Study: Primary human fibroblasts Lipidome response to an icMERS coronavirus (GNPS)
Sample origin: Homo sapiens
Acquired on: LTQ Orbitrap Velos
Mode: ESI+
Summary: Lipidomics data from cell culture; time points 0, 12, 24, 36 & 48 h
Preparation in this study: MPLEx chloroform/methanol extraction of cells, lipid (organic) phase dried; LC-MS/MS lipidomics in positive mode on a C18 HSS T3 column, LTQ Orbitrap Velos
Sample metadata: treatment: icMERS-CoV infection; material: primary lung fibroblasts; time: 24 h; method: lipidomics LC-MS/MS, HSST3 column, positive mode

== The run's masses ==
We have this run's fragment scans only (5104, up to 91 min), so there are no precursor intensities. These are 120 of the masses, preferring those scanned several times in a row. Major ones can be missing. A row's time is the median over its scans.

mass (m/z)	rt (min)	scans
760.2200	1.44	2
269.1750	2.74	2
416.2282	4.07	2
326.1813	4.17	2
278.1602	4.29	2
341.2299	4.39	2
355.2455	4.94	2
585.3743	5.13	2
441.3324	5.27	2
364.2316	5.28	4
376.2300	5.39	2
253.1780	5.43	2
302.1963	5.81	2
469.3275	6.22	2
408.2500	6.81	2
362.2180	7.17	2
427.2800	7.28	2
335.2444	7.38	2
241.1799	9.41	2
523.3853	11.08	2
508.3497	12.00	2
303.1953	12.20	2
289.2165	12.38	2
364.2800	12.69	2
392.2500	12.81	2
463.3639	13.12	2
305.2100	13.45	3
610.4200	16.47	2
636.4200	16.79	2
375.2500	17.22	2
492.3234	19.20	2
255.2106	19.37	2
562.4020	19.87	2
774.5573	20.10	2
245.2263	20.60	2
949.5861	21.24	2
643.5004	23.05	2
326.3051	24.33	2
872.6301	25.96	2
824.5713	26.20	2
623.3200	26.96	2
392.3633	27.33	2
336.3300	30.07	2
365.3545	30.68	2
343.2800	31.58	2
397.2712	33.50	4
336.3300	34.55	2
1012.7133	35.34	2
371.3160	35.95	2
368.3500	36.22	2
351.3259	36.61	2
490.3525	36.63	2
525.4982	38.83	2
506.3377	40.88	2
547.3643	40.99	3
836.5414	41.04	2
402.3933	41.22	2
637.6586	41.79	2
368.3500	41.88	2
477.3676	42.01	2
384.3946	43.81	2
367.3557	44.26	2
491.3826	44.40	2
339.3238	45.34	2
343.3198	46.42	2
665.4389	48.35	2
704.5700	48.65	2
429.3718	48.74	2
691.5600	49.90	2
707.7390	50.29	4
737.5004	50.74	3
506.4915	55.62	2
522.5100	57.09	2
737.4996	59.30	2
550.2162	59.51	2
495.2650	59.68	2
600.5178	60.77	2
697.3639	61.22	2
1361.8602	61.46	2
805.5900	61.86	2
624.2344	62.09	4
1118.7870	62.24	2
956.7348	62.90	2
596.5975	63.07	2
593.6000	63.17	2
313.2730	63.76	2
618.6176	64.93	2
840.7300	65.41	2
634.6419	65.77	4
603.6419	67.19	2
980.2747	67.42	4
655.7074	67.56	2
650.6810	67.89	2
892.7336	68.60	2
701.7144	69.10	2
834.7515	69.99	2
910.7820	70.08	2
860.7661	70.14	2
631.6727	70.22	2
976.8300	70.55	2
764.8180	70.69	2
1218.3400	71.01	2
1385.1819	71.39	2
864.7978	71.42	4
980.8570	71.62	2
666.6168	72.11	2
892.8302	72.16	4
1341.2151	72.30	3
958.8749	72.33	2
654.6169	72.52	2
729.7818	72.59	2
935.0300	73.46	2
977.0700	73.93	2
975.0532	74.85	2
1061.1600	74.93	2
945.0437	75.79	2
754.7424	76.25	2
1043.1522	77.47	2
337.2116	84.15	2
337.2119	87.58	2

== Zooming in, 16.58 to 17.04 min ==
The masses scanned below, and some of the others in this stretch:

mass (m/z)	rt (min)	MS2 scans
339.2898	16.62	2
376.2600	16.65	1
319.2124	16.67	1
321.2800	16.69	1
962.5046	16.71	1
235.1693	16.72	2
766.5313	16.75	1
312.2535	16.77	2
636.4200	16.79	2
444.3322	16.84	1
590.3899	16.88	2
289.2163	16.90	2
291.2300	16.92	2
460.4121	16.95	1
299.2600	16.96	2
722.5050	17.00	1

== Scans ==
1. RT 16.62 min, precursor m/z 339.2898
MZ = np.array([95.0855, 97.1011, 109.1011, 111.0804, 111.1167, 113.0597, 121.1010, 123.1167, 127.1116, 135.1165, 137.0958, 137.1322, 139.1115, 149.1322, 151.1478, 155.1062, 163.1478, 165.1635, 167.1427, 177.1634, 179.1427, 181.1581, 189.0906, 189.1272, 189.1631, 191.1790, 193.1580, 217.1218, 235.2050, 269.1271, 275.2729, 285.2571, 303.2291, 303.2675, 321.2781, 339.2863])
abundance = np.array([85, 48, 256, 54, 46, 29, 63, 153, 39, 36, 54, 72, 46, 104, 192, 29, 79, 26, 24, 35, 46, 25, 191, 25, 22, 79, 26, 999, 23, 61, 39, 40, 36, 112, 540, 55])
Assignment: Losses from the precursor: H2O to 321.2781, 2 H2O to 303.2675. Assigned ions: 321.2781 C21H37O2+, 151.1478 C11H19+, 123.1167 C9H15+, 109.1011 C8H13+. Composition C21H39O3+; not identified further. Estimated probability 0.99.

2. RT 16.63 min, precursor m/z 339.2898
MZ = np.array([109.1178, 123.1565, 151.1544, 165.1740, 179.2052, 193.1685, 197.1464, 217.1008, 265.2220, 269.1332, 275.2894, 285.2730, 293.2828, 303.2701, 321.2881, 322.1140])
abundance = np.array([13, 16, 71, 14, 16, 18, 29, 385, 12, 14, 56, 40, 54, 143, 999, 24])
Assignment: Losses from the precursor: 2 H2O to 303.2701. Composition C21H39O3+; not identified further. A better scan would help confirm this. Much of the strong signal is not assigned to this ion.

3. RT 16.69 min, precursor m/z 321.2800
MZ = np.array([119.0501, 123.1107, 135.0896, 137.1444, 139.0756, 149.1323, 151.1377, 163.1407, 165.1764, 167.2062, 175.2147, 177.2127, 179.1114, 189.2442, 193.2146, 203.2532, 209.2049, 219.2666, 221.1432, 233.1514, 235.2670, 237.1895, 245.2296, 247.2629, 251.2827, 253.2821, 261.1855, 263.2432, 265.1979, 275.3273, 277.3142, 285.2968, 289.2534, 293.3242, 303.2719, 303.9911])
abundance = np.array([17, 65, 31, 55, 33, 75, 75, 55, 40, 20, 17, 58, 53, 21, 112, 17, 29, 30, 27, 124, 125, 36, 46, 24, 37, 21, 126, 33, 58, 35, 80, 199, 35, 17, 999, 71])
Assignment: Tentative composition C21H37O2+. A better scan would help confirm this.

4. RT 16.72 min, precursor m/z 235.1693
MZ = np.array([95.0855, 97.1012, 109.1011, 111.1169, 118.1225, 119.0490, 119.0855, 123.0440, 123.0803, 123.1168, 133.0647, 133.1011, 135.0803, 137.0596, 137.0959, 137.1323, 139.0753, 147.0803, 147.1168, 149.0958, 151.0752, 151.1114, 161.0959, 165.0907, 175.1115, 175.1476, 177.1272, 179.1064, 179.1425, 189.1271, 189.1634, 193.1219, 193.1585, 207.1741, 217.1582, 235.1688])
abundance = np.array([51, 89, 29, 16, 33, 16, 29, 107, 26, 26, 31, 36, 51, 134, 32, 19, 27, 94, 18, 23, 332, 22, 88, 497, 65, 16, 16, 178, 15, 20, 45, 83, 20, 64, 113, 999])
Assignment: Ion C15H23O2+, likely [M+H]+ of C15H22O2; structure open. Estimated probability 0.95. Class: Organooxygen compounds.

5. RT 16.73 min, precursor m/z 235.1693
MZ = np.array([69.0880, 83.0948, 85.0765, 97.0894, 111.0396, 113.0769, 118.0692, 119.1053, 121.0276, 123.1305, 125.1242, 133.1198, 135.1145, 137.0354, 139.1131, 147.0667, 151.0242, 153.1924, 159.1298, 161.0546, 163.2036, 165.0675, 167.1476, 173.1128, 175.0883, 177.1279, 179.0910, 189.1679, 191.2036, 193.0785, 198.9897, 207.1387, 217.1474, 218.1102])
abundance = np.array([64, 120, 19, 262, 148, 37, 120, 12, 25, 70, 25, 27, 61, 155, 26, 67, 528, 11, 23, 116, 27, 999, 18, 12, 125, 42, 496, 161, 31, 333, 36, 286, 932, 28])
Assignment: Losses from the precursor: C2H4 to 207.1387. Composition C15H23O2+; not identified further. A better scan would help confirm this. Much of the strong signal is not assigned to this ion.

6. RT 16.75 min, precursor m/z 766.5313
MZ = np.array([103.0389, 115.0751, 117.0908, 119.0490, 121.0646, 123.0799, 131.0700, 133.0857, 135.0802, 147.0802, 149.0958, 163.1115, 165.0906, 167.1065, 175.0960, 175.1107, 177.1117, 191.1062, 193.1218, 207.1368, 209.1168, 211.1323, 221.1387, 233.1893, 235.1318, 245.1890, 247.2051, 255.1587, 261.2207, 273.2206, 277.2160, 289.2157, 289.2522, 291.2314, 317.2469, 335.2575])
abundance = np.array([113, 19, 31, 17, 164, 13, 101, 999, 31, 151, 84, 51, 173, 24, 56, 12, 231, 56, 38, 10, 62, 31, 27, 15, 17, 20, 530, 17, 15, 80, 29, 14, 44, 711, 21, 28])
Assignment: Fragments: 291.2314 C19H31O2+, 247.2051 C17H27O+, 177.1117 C8H17O4+, 133.0857 C6H13O3+. Tentatively CCCCCCCCCc1ccc(OCCOCCOCCOCCOCCOCCOCCOCCOCCOCCOCCOCCO)cc1 or a related isomer (C39H72O13, [M+NH4]+). Estimated probability 0.53.
Ranked candidates for C39H72O13 [M+NH4]+:
CCCCCCCCCc1ccc(OCCOCCOCCOCCOCCOCCOCCOCCOCCOCCOCCOCCO)cc1 (20%)
CCC(C)CCC(CC)c1ccc(OCCOCCOCCOCCOCCOCCOCCOCCOCCOCCOCCOCCO)cc1 (4%)
CCCCCCC(C)(C)c1ccc(OCCOCCOCCOCCOCCOCCOCCOCCOCCOCCOCCOCCO)cc1 (3%)
something else (73%)

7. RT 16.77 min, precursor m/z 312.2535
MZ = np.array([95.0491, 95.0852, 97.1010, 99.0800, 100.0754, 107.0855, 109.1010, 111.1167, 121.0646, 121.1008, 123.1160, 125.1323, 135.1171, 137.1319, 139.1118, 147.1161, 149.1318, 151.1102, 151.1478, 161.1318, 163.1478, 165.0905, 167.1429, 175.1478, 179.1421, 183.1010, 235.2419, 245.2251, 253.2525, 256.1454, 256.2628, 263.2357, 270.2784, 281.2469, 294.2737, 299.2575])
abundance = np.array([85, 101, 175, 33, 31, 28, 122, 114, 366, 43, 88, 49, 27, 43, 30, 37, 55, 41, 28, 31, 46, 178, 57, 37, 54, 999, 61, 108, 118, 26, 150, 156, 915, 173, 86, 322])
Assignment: By mass alone: 111.1167 C8H15+, 109.1010 C8H13+, 97.1010 C7H13+, 95.0852 C7H11+.

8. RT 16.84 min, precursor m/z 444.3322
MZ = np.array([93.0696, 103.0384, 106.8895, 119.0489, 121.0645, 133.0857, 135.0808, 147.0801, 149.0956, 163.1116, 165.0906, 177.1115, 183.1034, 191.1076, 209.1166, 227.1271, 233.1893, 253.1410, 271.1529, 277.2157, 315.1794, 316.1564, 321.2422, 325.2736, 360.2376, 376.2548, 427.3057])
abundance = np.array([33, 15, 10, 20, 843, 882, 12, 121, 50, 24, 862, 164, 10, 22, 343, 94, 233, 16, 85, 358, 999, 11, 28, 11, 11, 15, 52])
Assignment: Tentatively CC(C)(C)CC(C)(C)c1ccc(OCCOCCOCCOCCOCCO)cc1 or a related isomer (C24H42O6, [M+NH4]+). Estimated probability 0.53. Class: Benzene and substituted derivatives.
Ranked candidates for C24H42O6 [M+NH4]+:
CC(C)(C)CC(C)(C)c1ccc(OCCOCCOCCOCCOCCO)cc1 (41%)
CCCCCC(C)(C)c1ccc(OCCOCCOCCOCCOCCO)cc1 (4%)
something else (55%)

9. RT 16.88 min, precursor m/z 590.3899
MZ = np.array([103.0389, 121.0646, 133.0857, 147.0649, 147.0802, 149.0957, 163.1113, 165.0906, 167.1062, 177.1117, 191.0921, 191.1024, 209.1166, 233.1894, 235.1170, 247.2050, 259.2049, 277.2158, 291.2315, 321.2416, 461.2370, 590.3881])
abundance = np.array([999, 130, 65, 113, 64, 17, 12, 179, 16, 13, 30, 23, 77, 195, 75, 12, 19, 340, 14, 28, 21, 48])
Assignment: Ion C30H56NO10+, likely [M+NH4]+ of C30H52O10; structure open. Estimated probability 0.98. Class: Benzene and substituted derivatives.
Ranked candidates for C30H52O10 [M+NH4]+:
CC(C)(C)CC(C)(C)c1ccc(OCCOCCOCCOCCOCCOCCOCCOCC(=O)O)cc1 (in silico) (20%)
CCCCCCCCc1ccc(OCCOCCOCCOCCOCCOCCOCCOCC(=O)O)cc1 (8%)
something else (72%)

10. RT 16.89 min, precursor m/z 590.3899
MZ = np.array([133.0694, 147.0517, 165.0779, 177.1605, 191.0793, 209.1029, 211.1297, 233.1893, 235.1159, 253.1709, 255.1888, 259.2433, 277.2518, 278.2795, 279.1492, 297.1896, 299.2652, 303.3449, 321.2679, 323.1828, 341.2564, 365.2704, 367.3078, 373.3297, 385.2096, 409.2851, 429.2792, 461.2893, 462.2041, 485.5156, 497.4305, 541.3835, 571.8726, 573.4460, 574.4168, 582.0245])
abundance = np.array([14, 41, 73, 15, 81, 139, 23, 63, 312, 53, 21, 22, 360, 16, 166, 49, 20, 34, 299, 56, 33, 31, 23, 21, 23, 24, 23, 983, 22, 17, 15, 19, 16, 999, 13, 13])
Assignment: Composition C30H56NO10+; not identified further. Estimated probability 0.97. Class: Benzene and substituted derivatives. A better scan would help confirm this.

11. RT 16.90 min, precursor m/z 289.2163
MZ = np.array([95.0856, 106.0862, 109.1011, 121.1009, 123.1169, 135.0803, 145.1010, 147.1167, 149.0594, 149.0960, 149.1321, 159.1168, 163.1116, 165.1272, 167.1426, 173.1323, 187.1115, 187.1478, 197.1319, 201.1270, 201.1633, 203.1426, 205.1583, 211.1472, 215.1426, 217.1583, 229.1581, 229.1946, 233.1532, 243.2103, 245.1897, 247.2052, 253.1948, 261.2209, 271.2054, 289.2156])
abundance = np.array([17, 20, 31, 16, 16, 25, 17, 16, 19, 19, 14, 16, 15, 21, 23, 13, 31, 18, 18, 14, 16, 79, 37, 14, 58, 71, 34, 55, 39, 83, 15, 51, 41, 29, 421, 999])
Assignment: Assigned ions: 271.2054 C19H27O+, 243.2103 C18H27+, 229.1946 C17H25+, 217.1583 C15H21O+, 215.1426 C15H19O+, 203.1426 C14H19O+. Ion C19H29O2+, likely [M+H]+ of C19H28O2; structure open. Estimated probability 0.70.
Ranked candidates for C19H28O2 [M+H]+:
CC1=CCCC(=O)C2OC(C1)C1C(C)=CCC(C(C)C)C21 (6%)
C=CC1(C)CC2=C(C(O)C1)C1CCCC(C)(C)C1CC2=O (4%)
something else (90%)

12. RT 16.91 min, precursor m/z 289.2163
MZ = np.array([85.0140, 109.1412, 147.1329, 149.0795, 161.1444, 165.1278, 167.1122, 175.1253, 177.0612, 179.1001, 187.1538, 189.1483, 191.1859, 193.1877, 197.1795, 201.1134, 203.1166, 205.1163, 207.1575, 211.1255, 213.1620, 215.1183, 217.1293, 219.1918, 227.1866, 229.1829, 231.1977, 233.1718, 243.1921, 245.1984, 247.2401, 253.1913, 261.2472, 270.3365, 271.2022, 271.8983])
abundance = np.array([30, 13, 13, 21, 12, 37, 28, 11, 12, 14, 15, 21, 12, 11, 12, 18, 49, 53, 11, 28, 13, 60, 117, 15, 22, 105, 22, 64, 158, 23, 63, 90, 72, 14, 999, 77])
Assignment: Ion C19H29O2+, likely [M+H]+ of C19H28O2; structure open.

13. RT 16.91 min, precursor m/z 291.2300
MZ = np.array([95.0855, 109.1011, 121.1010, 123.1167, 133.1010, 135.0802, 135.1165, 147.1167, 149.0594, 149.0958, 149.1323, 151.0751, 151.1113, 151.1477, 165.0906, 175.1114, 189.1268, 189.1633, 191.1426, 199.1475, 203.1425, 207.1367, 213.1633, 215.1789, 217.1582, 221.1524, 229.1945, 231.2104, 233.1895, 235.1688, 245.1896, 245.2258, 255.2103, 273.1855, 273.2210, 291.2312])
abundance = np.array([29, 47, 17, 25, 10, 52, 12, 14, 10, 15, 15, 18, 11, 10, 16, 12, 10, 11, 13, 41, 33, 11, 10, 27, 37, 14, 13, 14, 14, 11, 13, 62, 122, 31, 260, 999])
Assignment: Assigned ions: 273.2210 C19H29O+, 255.2103 C19H27+, 245.2258 C18H29+, 135.0802 C9H11O+. Composition C19H31O2+; not identified further. Possibly formed in the source. Estimated probability 1.00.

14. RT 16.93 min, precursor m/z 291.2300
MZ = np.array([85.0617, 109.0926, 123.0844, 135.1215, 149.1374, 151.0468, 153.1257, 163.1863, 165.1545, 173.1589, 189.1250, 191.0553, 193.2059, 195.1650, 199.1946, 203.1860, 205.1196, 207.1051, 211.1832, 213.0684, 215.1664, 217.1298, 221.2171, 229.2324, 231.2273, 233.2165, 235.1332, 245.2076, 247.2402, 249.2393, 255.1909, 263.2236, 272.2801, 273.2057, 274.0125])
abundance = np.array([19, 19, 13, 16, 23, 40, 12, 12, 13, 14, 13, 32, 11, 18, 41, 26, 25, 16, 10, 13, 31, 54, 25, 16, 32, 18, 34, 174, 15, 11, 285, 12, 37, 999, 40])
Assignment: Composition C19H31O2+; not identified further. A better scan would help confirm this. Much of the strong signal is not assigned to this ion.

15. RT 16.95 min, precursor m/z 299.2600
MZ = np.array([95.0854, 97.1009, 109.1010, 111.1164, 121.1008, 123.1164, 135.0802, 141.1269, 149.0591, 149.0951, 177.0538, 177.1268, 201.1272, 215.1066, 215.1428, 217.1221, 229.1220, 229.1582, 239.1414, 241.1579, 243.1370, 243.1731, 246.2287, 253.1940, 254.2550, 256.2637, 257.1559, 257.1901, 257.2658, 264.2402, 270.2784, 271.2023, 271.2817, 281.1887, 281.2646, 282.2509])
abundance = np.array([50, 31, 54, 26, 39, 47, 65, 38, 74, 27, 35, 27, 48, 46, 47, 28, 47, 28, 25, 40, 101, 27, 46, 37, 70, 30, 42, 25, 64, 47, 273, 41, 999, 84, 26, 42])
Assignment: Tentative composition C18H35O3+. A better scan would help confirm this.

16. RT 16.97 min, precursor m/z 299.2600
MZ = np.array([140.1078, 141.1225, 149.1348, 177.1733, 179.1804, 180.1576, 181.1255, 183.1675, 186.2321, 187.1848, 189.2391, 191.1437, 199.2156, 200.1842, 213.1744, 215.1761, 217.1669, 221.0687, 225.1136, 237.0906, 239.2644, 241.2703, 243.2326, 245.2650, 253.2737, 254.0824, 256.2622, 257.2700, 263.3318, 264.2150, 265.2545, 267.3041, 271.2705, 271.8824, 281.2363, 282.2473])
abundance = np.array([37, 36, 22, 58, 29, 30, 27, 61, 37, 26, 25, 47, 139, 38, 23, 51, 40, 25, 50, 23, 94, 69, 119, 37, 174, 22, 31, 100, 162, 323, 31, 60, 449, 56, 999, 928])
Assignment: Tentative composition C18H35O3+. A better scan would help confirm this. Much of the strong signal is not assigned to this ion.

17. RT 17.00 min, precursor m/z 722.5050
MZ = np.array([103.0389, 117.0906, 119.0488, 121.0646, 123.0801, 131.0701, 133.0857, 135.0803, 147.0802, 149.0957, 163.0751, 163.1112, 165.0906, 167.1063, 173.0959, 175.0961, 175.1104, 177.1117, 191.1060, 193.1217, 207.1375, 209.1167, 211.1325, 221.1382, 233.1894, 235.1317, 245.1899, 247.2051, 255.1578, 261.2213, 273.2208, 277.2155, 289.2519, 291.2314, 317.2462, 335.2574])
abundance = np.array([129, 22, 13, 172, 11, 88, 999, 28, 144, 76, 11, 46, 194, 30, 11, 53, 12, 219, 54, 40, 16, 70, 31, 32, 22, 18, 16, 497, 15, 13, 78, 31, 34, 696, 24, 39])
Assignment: Assigned ions: 291.2314 C19H31O2+, 133.0857 C6H13O3+. Tentatively CCCCCCCCCc1ccc(OCCOCCOCCOCCOCCOCCOCCOCCOCCOCCOCCO)cc1 or a related isomer (C37H68O12, [M+NH4]+). Estimated probability 0.53. Class: Phenol ethers.
Ranked candidates for C37H68O12 [M+NH4]+:
CCCCCCCCCc1ccc(OCCOCCOCCOCCOCCOCCOCCOCCOCCOCCOCCO)cc1 (22%)
CCCCCCC(C)(C)c1ccc(OCCOCCOCCOCCOCCOCCOCCOCCOCCOCCOCCO)cc1 (5%)
CCC(C)CCC(CC)c1ccc(OCCOCCOCCOCCOCCOCCOCCOCCOCCOCCOCCO)cc1 (5%)
CCCCCC(C)(CC)c1ccc(OCCOCCOCCOCCOCCOCCOCCOCCOCCOCCOCCO)cc1 (4%)
something else (64%)

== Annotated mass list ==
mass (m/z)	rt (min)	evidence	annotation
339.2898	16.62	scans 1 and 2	C21H39O3+
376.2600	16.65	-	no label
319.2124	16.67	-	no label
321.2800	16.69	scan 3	tentatively C21H37O2+
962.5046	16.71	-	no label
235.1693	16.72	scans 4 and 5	probably C15H22O2 [M+H]+
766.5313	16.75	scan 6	tentatively CCCCCCCCCc1ccc(OCCOCCOCCOCCOCCOCCOCCOCCOCCOCCOCCOCCO)cc1 or an isomer, C39H72O13 [M+NH4]+, usually a lab contaminant
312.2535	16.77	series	probably a PEG-type polymer or detergent, one of a series with steps of C2H4O
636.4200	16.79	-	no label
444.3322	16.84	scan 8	tentatively CC(C)(C)CC(C)(C)c1ccc(OCCOCCOCCOCCOCCO)cc1 or an isomer, C24H42O6 [M+NH4]+, usually a lab contaminant
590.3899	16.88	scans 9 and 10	probably C30H52O10 [M+NH4]+, in a PEG-type series, so probably a contaminant
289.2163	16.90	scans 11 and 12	probably C19H28O2 [M+H]+
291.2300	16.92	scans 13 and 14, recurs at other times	C19H31O2+ (perhaps background, or a peak's tail)
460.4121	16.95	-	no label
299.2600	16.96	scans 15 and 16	tentatively C18H35O3+
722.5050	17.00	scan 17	tentatively CCCCCCCCCc1ccc(OCCOCCOCCOCCOCCOCCOCCOCCOCCOCCOCCO)cc1 or an isomer, C37H68O12 [M+NH4]+, usually a lab contaminant